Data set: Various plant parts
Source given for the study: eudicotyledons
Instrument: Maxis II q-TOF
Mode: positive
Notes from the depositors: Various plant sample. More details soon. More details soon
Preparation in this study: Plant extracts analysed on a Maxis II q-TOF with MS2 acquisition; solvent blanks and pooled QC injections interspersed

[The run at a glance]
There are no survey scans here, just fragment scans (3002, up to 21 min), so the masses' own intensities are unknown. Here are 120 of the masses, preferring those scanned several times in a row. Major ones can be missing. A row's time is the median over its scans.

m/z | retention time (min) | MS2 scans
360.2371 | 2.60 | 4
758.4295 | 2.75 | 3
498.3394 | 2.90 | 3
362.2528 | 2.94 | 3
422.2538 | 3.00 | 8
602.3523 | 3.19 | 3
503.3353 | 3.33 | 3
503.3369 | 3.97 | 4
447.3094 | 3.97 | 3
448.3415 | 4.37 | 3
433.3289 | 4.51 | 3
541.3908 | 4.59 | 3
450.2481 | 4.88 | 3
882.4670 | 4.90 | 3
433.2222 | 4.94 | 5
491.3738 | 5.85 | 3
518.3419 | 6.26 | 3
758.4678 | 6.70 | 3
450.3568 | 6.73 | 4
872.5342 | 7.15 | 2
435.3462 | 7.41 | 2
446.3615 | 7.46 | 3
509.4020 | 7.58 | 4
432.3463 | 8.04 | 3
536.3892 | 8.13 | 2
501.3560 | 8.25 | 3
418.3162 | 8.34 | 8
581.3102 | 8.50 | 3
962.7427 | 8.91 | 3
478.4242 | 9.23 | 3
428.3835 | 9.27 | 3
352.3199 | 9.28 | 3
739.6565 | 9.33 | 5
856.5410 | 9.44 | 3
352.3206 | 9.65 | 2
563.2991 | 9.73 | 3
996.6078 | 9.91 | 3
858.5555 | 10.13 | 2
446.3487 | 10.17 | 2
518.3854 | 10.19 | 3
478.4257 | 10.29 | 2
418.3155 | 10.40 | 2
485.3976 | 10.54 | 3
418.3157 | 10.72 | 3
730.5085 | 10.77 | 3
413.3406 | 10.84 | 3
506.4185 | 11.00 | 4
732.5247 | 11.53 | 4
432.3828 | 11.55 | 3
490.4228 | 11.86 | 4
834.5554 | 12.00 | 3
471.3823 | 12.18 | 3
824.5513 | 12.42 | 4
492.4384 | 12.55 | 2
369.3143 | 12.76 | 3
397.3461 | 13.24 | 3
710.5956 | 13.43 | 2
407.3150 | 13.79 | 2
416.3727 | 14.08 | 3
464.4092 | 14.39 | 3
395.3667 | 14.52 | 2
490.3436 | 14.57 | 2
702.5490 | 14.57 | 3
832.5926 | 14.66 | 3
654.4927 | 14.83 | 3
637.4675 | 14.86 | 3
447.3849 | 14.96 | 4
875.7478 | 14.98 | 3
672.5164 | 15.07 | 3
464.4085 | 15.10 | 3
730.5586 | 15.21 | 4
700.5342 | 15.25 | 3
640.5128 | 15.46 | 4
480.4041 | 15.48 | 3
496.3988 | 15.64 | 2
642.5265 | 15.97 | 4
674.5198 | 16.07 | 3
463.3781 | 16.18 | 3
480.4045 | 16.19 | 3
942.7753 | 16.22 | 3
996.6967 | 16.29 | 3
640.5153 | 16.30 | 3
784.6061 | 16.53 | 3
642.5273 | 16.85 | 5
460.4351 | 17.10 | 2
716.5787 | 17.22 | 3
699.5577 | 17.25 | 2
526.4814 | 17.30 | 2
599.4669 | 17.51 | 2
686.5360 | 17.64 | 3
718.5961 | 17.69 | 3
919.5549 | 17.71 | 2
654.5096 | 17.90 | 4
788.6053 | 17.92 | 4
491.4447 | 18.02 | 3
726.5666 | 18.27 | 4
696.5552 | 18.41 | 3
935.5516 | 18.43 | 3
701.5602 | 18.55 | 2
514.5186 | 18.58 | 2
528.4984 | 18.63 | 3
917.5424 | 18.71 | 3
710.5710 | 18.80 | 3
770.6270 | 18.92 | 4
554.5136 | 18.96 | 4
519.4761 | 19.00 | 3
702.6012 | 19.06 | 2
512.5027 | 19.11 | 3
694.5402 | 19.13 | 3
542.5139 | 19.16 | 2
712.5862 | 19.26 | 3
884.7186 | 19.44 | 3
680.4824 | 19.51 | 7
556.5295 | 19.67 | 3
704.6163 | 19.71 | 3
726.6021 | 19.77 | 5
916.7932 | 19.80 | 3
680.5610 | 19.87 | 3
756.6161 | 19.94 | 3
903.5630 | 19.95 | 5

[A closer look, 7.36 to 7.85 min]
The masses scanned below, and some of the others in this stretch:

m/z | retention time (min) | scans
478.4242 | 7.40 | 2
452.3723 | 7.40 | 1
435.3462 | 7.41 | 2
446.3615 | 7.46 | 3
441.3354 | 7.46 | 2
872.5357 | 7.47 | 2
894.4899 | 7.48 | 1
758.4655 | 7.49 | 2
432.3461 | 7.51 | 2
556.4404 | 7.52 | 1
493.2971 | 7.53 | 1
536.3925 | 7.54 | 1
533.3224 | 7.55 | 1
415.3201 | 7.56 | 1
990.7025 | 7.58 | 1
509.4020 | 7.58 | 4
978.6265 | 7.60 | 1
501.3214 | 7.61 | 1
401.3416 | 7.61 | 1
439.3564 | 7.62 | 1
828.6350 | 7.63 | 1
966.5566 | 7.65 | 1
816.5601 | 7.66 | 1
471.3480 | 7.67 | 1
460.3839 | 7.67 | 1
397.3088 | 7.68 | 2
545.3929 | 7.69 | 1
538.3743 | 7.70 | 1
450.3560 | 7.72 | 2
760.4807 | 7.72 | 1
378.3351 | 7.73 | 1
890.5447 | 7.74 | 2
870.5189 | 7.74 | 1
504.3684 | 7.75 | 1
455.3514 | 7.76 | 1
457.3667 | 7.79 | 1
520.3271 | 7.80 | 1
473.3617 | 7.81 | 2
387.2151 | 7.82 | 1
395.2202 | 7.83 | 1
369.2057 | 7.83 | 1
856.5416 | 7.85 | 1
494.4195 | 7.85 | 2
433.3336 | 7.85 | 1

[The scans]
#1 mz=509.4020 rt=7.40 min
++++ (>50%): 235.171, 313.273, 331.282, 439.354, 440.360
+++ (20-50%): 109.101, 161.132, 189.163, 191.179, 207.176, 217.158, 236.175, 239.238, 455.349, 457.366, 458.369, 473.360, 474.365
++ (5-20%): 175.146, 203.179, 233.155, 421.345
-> Precursor loses H2O + NH3 to 474.365. Formula: undetermined. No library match.

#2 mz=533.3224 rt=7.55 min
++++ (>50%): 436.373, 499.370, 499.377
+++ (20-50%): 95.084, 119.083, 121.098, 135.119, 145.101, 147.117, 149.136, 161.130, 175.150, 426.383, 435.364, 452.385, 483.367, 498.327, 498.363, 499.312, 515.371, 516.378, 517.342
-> Formula: undetermined. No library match.

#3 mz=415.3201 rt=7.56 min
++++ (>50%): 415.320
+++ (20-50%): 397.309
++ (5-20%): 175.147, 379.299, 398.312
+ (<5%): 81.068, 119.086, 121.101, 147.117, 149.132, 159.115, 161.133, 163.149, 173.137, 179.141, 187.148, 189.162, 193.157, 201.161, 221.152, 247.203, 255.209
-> Likely formula C27H42O3 ([M+H]+, ion C27H43O3+).
Peak assignments:
m/z 81.068 C6H9+
m/z 119.086 C9H11+
m/z 179.141 C12H19O+
m/z 187.148 C14H19+
m/z 189.162 C14H21+
m/z 193.157 C13H21O+
m/z 201.161 C15H21+
m/z 221.152 C14H21O2+ loss of C13H22O
m/z 247.203 C17H27O+ loss of C10H16O2
m/z 255.209 C19H27+ loss of C8H16O3
m/z 379.299 C27H39O+ loss of 2 H2O
m/z 397.309 C27H41O2+ loss of H2O
m/z 415.320 C27H43O3+ (precursor)

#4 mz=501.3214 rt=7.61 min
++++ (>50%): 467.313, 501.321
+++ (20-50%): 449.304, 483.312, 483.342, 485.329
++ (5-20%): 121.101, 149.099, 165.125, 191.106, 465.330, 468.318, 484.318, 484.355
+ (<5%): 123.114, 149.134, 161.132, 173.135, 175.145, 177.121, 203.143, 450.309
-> Tentative composition C30H45O6+.

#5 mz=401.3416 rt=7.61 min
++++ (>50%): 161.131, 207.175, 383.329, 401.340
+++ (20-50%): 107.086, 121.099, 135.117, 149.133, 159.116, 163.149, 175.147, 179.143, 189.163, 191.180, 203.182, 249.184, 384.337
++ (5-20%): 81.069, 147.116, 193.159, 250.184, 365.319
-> Composition C27H45O2+; not identified further.
Peak assignments:
m/z 81.069 C6H9+
m/z 107.086 C8H11+
m/z 179.143 C12H19O+
m/z 189.163 C14H21+
m/z 191.180 C14H23+
m/z 193.159 C13H21O+
m/z 207.175 C14H23O+ loss of C13H22O
m/z 249.184 C16H25O2+ loss of C11H20
m/z 365.319 C27H41+ loss of 2 H2O
m/z 383.329 C27H43O+ loss of H2O
m/z 401.340 C27H45O2+ (precursor)

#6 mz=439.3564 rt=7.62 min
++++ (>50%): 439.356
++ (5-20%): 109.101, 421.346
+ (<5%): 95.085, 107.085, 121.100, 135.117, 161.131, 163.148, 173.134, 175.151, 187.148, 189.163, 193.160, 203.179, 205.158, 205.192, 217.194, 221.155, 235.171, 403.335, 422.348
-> Composition C30H47O2+; not identified further. Likely class: Prenol lipids.
Peak assignments:
m/z 95.085 C7H11+
m/z 107.085 C8H11+
m/z 109.101 C8H13+
m/z 173.134 C13H17+
m/z 187.148 C14H19+
m/z 189.163 C14H21+
m/z 193.160 C13H21O+
m/z 203.179 C15H23+
m/z 205.158 C14H21O+
m/z 217.194 C16H25+
m/z 221.155 C14H21O2+
m/z 235.171 C15H23O2+
m/z 403.335 C30H43+ loss of 2 H2O
m/z 421.346 C30H45O+ loss of H2O
m/z 439.356 C30H47O2+ (precursor)

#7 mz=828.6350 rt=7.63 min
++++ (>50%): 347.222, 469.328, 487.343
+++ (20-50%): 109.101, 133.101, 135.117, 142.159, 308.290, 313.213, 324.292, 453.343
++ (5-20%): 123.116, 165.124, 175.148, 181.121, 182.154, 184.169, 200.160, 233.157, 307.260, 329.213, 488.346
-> Low-mass fragments fit 142.159 C9H20N+. Formula: undetermined. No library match.

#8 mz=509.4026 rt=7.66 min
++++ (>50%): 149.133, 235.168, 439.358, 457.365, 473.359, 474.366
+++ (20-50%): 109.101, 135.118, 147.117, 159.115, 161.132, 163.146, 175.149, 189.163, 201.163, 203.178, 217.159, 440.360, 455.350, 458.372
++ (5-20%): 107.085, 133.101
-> Precursor loses H2O + NH3 to 474.366. Formula: undetermined. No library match.

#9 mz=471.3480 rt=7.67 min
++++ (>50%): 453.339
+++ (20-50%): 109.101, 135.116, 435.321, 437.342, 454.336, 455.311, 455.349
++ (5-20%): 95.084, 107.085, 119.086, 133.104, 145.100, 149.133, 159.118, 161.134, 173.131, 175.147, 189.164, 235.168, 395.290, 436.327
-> Composition C30H47O4+; not identified further.
Peak assignments:
m/z 95.084 C7H11+
m/z 107.085 C8H11+
m/z 109.101 C8H13+
m/z 119.086 C9H11+
m/z 145.100 C11H13+
m/z 173.131 C13H17+
m/z 189.164 C14H21+
m/z 235.168 C15H23O2+
m/z 395.290 C27H39O2+ loss of C3H8O2
m/z 435.321 C30H43O2+ loss of 2 H2O
m/z 453.339 C30H45O3+ loss of H2O
m/z 455.311 C29H43O4+ loss of CH4

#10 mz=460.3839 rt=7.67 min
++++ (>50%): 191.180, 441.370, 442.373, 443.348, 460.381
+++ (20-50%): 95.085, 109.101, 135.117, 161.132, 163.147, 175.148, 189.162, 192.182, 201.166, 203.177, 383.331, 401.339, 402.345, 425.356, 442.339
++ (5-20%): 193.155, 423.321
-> Likely formula C29H46O3 ([M+NH4]+, ion C29H50NO3+). A better scan would help confirm this.
Peak assignments:
m/z 95.085 C7H11+
m/z 109.101 C8H13+
m/z 189.162 C14H21+
m/z 191.180 C14H23+
m/z 203.177 C15H23+
m/z 383.331 C27H43O+ loss of C2H7NO2
m/z 401.339 C27H45O2+ loss of C2H5NO
m/z 443.348 C29H47O3+ loss of NH3
m/z 460.381 C29H50NO3+ (precursor)

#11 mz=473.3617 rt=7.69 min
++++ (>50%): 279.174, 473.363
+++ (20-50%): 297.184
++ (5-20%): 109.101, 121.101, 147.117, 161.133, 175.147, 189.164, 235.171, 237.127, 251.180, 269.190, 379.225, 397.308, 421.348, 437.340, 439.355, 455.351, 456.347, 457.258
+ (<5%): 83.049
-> Tentative composition C30H49O4+. Some main peaks are unassigned, so the spectrum may be mixed.

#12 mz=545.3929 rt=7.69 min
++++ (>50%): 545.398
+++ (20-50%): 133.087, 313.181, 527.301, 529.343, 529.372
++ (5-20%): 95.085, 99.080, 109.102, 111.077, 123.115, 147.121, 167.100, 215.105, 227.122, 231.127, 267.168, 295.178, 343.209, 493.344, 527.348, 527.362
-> Composition C32H53N2O5+; not identified further. Another ion of the same compound would help confirm this.
Peak assignments:
m/z 95.085 C7H11+
m/z 99.080 C6H11O+
m/z 109.102 C8H13+
m/z 215.105 C14H15O2+
m/z 267.168 C14H23N2O3+
m/z 295.178 C19H23N2O+
m/z 313.181 C20H25O3+
m/z 493.344 C31H45N2O3+
m/z 545.398 C32H53N2O5+ (precursor)

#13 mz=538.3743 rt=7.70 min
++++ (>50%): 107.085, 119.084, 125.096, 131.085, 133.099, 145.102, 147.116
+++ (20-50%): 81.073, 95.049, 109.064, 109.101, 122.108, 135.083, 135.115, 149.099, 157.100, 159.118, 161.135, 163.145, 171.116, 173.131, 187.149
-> Tentative composition C30H52NO7+.
Peak assignments:
m/z 95.049 C6H7O+
m/z 107.085 C8H11+
m/z 109.064 C7H9O+
m/z 109.101 C8H13+
m/z 119.084 C9H11+
m/z 125.096 C8H13O+
m/z 131.085 C10H11+
m/z 145.102 C11H13+
m/z 157.100 C12H13+
m/z 171.116 C13H15+
m/z 173.131 C13H17+
m/z 187.149 C14H19+

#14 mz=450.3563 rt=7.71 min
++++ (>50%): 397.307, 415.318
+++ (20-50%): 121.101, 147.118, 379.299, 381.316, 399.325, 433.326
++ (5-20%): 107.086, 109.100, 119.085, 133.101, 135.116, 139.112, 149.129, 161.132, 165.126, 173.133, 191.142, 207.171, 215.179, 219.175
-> Likely formula C27H44O4 ([M+NH4]+, ion C27H48NO4+).
Peak assignments:
m/z 107.086 C8H11+
m/z 109.100 C8H13+
m/z 119.085 C9H11+
m/z 139.112 C9H15O+
m/z 165.126 C11H17O+
m/z 173.133 C13H17+
m/z 191.142 C13H19O+
m/z 215.179 C16H23+
m/z 219.175 C15H23O+
m/z 379.299 C27H39O+
m/z 397.307 C27H41O2+ loss of 2 H2O + NH3
m/z 415.318 C27H43O3+ loss of H2O + NH3
m/z 433.326 C27H45O4+ loss of NH3

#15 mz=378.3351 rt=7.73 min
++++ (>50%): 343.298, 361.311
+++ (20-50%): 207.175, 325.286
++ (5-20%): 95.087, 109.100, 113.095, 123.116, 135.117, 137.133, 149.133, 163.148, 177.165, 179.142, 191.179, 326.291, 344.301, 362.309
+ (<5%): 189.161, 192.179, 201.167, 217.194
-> Likely formula C24H40O2 ([M+NH4]+, ion C24H44NO2+).
Peak assignments:
m/z 95.087 C7H11+
m/z 109.100 C8H13+
m/z 113.095 C7H13O+
m/z 137.133 C10H17+
m/z 177.165 C13H21+
m/z 179.142 C12H19O+ loss of C12H25NO
m/z 189.161 C14H21+ loss of C10H23NO2
m/z 191.179 C14H23+ loss of C10H21NO2
m/z 207.175 C14H23O+ loss of C10H21NO
m/z 217.194 C16H25+ loss of C8H19NO2
m/z 325.286 C24H37+ loss of 2 H2O + NH3
m/z 343.298 C24H39O+ loss of H2O + NH3
m/z 361.311 C24H41O2+ loss of NH3
m/z 362.309 C23H40NO2+ loss of CH4
Possible structures for C24H40O2 [M+NH4]+ (probability):
Aglaiabbreviatin C, CC(=O)C1CCC2(C)C1CCC1C3(C)CCC(O)C(C)(C)C3CCC12C 0.14
other 0.86

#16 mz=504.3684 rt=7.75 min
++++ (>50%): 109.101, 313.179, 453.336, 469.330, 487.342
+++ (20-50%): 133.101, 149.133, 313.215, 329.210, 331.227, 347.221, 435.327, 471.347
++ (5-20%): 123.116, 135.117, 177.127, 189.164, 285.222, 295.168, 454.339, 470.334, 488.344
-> Likely formula C30H46O5 ([M+NH4]+, ion C30H50NO5+).
Peak assignments:
m/z 109.101 C8H13+
m/z 177.127 C12H17O+
m/z 189.164 C14H21+
m/z 285.222 C20H29O+
m/z 313.215 C21H29O2+ loss of C9H21NO3
m/z 329.210 C21H29O3+ loss of C9H21NO2
m/z 331.227 C21H31O3+ loss of C9H19NO2
m/z 347.221 C21H31O4+ loss of C9H19NO
m/z 469.330 C30H45O4+ loss of H2O + NH3
m/z 487.342 C30H47O5+ loss of NH3

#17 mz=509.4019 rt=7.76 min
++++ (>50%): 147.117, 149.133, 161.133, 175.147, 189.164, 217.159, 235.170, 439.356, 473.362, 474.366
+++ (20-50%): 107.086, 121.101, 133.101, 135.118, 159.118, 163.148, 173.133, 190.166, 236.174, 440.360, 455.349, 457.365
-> Precursor loses H2O + NH3 to 474.366. Low-mass fragments fit 107.086 C8H11+. Formula: undetermined. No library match.

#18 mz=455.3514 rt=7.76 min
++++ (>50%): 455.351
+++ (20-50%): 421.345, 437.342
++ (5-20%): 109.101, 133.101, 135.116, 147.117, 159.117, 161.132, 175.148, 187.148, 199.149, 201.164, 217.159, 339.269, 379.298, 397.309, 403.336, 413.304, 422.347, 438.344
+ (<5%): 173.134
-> Composition C30H47O3+; not identified further.
Peak assignments:
m/z 109.101 C8H13+
m/z 173.134 C13H17+
m/z 187.148 C14H19+
m/z 199.149 C15H19+
m/z 201.164 C15H21+
m/z 217.159 C15H21O+
m/z 339.269 C24H35O+ loss of C6H12O2
m/z 379.298 C27H39O+ loss of C3H8O2
m/z 397.309 C27H41O2+ loss of C3H6O
m/z 413.304 C27H41O3+ loss of C3H6
m/z 437.342 C30H45O2+ loss of H2O
m/z 455.351 C30H47O3+ (precursor)

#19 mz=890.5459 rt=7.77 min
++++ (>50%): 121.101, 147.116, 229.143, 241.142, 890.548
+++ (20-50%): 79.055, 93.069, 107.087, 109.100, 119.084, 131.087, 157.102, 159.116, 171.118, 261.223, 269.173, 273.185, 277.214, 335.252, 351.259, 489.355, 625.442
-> Low-mass fragments fit 107.087 C8H11+, 79.055 C6H7+. Formula: undetermined. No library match.

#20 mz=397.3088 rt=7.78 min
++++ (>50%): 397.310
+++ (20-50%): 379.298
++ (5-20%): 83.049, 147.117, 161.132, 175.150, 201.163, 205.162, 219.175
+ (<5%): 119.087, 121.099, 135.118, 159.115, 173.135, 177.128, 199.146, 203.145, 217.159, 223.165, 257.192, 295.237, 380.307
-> Composition C27H41O2+; not identified further.
Peak assignments:
m/z 83.049 C5H7O+
m/z 177.128 C12H17O+
m/z 199.146 C15H19+ loss of C12H22O2
m/z 201.163 C15H21+ loss of C12H20O2
m/z 203.145 C14H19O+ loss of C13H22O
m/z 217.159 C15H21O+ loss of C12H20O
m/z 219.175 C15H23O+ loss of C12H18O
m/z 257.192 C18H25O+ loss of C9H16O
m/z 379.298 C27H39O+ loss of H2O
m/z 397.310 C27H41O2+ (precursor)

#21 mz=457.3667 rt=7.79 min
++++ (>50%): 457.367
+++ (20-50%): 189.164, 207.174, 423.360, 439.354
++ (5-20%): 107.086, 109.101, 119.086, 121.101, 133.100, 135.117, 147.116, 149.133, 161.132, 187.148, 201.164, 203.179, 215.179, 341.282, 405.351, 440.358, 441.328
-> Level 3: related to the [M+H-H2O]+ ion of Protopanaxatriol, CC(C)=CCCC(C)(O)C1CCC2(C)C1C(O)CC1C3(C)CCC(O)C(C)(C)C3C(O)CC12C, with -H2 (-2.0157 Da). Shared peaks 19, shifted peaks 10. Ion formula C30H49O3+. The scaffold is a hypothesis.
Peak assignments:
m/z 107.086 C8H11+
m/z 109.101 C8H13+
m/z 119.086 C9H11+
m/z 187.148 C14H19+
m/z 189.164 C14H21+
m/z 201.164 C15H21+
m/z 203.179 C15H23+
m/z 207.174 C14H23O+
m/z 215.179 C16H23+
m/z 439.354 C30H47O2+ loss of H2O
m/z 457.367 C30H49O3+ (precursor)

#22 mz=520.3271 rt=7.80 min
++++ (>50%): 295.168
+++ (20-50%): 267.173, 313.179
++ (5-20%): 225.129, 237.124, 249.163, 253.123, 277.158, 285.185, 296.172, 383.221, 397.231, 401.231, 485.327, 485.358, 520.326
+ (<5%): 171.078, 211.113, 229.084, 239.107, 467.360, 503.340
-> Tentative composition C29H46NO7+. Some main peaks are unassigned, so the spectrum may be mixed.

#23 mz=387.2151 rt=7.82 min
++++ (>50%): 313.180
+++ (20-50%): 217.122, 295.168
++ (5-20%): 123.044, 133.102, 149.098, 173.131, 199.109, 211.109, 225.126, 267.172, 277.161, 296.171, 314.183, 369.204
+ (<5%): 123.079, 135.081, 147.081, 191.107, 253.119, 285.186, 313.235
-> Ranked ion formulas (unconfirmed): C21H32NaO5+ 0.09. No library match.

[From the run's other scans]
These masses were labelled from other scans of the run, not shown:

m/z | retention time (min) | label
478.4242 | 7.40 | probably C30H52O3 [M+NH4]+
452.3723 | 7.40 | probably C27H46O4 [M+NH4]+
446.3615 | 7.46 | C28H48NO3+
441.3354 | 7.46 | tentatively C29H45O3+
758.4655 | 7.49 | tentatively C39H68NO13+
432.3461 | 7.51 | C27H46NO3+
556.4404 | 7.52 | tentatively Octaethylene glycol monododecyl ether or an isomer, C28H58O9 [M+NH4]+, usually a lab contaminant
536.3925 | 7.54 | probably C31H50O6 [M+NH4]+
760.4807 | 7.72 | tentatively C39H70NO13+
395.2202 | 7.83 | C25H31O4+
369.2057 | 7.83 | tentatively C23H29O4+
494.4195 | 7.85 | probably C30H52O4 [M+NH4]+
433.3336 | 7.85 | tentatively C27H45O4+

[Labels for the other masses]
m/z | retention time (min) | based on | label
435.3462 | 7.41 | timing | probably [M+H]+ of the molecule that gives 452.3723 (C27H46O4)
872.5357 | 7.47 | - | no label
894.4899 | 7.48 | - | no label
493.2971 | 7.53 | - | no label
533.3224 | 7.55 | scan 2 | no label
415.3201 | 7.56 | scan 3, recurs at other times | probably C27H42O3 [M+H]+ (perhaps background, or a peak's tail)
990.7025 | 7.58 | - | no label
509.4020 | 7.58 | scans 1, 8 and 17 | no label
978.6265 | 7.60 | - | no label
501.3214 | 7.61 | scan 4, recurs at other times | tentatively C30H45O6+ (perhaps background, or a peak's tail)
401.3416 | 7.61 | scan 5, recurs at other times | C27H45O2+ (perhaps background, or a peak's tail)
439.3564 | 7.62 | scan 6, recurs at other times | C30H47O2+ (perhaps background, or a peak's tail)
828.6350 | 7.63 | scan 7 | no label
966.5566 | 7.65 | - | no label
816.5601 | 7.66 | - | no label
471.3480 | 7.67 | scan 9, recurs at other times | C30H47O4+ (perhaps background, or a peak's tail)
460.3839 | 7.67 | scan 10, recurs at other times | probably C29H46O3 [M+NH4]+ (perhaps background, or a peak's tail)
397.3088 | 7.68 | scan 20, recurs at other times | C27H41O2+ (perhaps background, or a peak's tail)
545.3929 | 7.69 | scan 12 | probably C32H53N2O5+
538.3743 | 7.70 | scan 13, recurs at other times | tentatively C30H52NO7+ (perhaps background, or a peak's tail)
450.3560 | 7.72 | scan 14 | probably C27H44O4 [M+NH4]+
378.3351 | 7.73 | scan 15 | probably C24H40O2 [M+NH4]+
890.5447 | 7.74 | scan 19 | no label
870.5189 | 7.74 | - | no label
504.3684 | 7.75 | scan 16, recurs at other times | probably C30H46O5 [M+NH4]+ (perhaps background, or a peak's tail)
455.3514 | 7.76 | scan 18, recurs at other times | C30H47O3+ (perhaps background, or a peak's tail)
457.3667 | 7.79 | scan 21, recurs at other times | C30H49O3+ (perhaps background, or a peak's tail)
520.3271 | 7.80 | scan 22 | tentatively C29H46NO7+ (the spectrum may be mixed)
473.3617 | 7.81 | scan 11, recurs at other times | tentatively C30H49O4+ (the spectrum may be mixed) (perhaps background, or a peak's tail)
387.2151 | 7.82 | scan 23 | no label
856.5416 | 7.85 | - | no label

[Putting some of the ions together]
- At 7.40 min, 2 masses probably come from one molecule, C27H46O4: 452.3723 [M+NH4]+ and 435.3462 [M+H]+.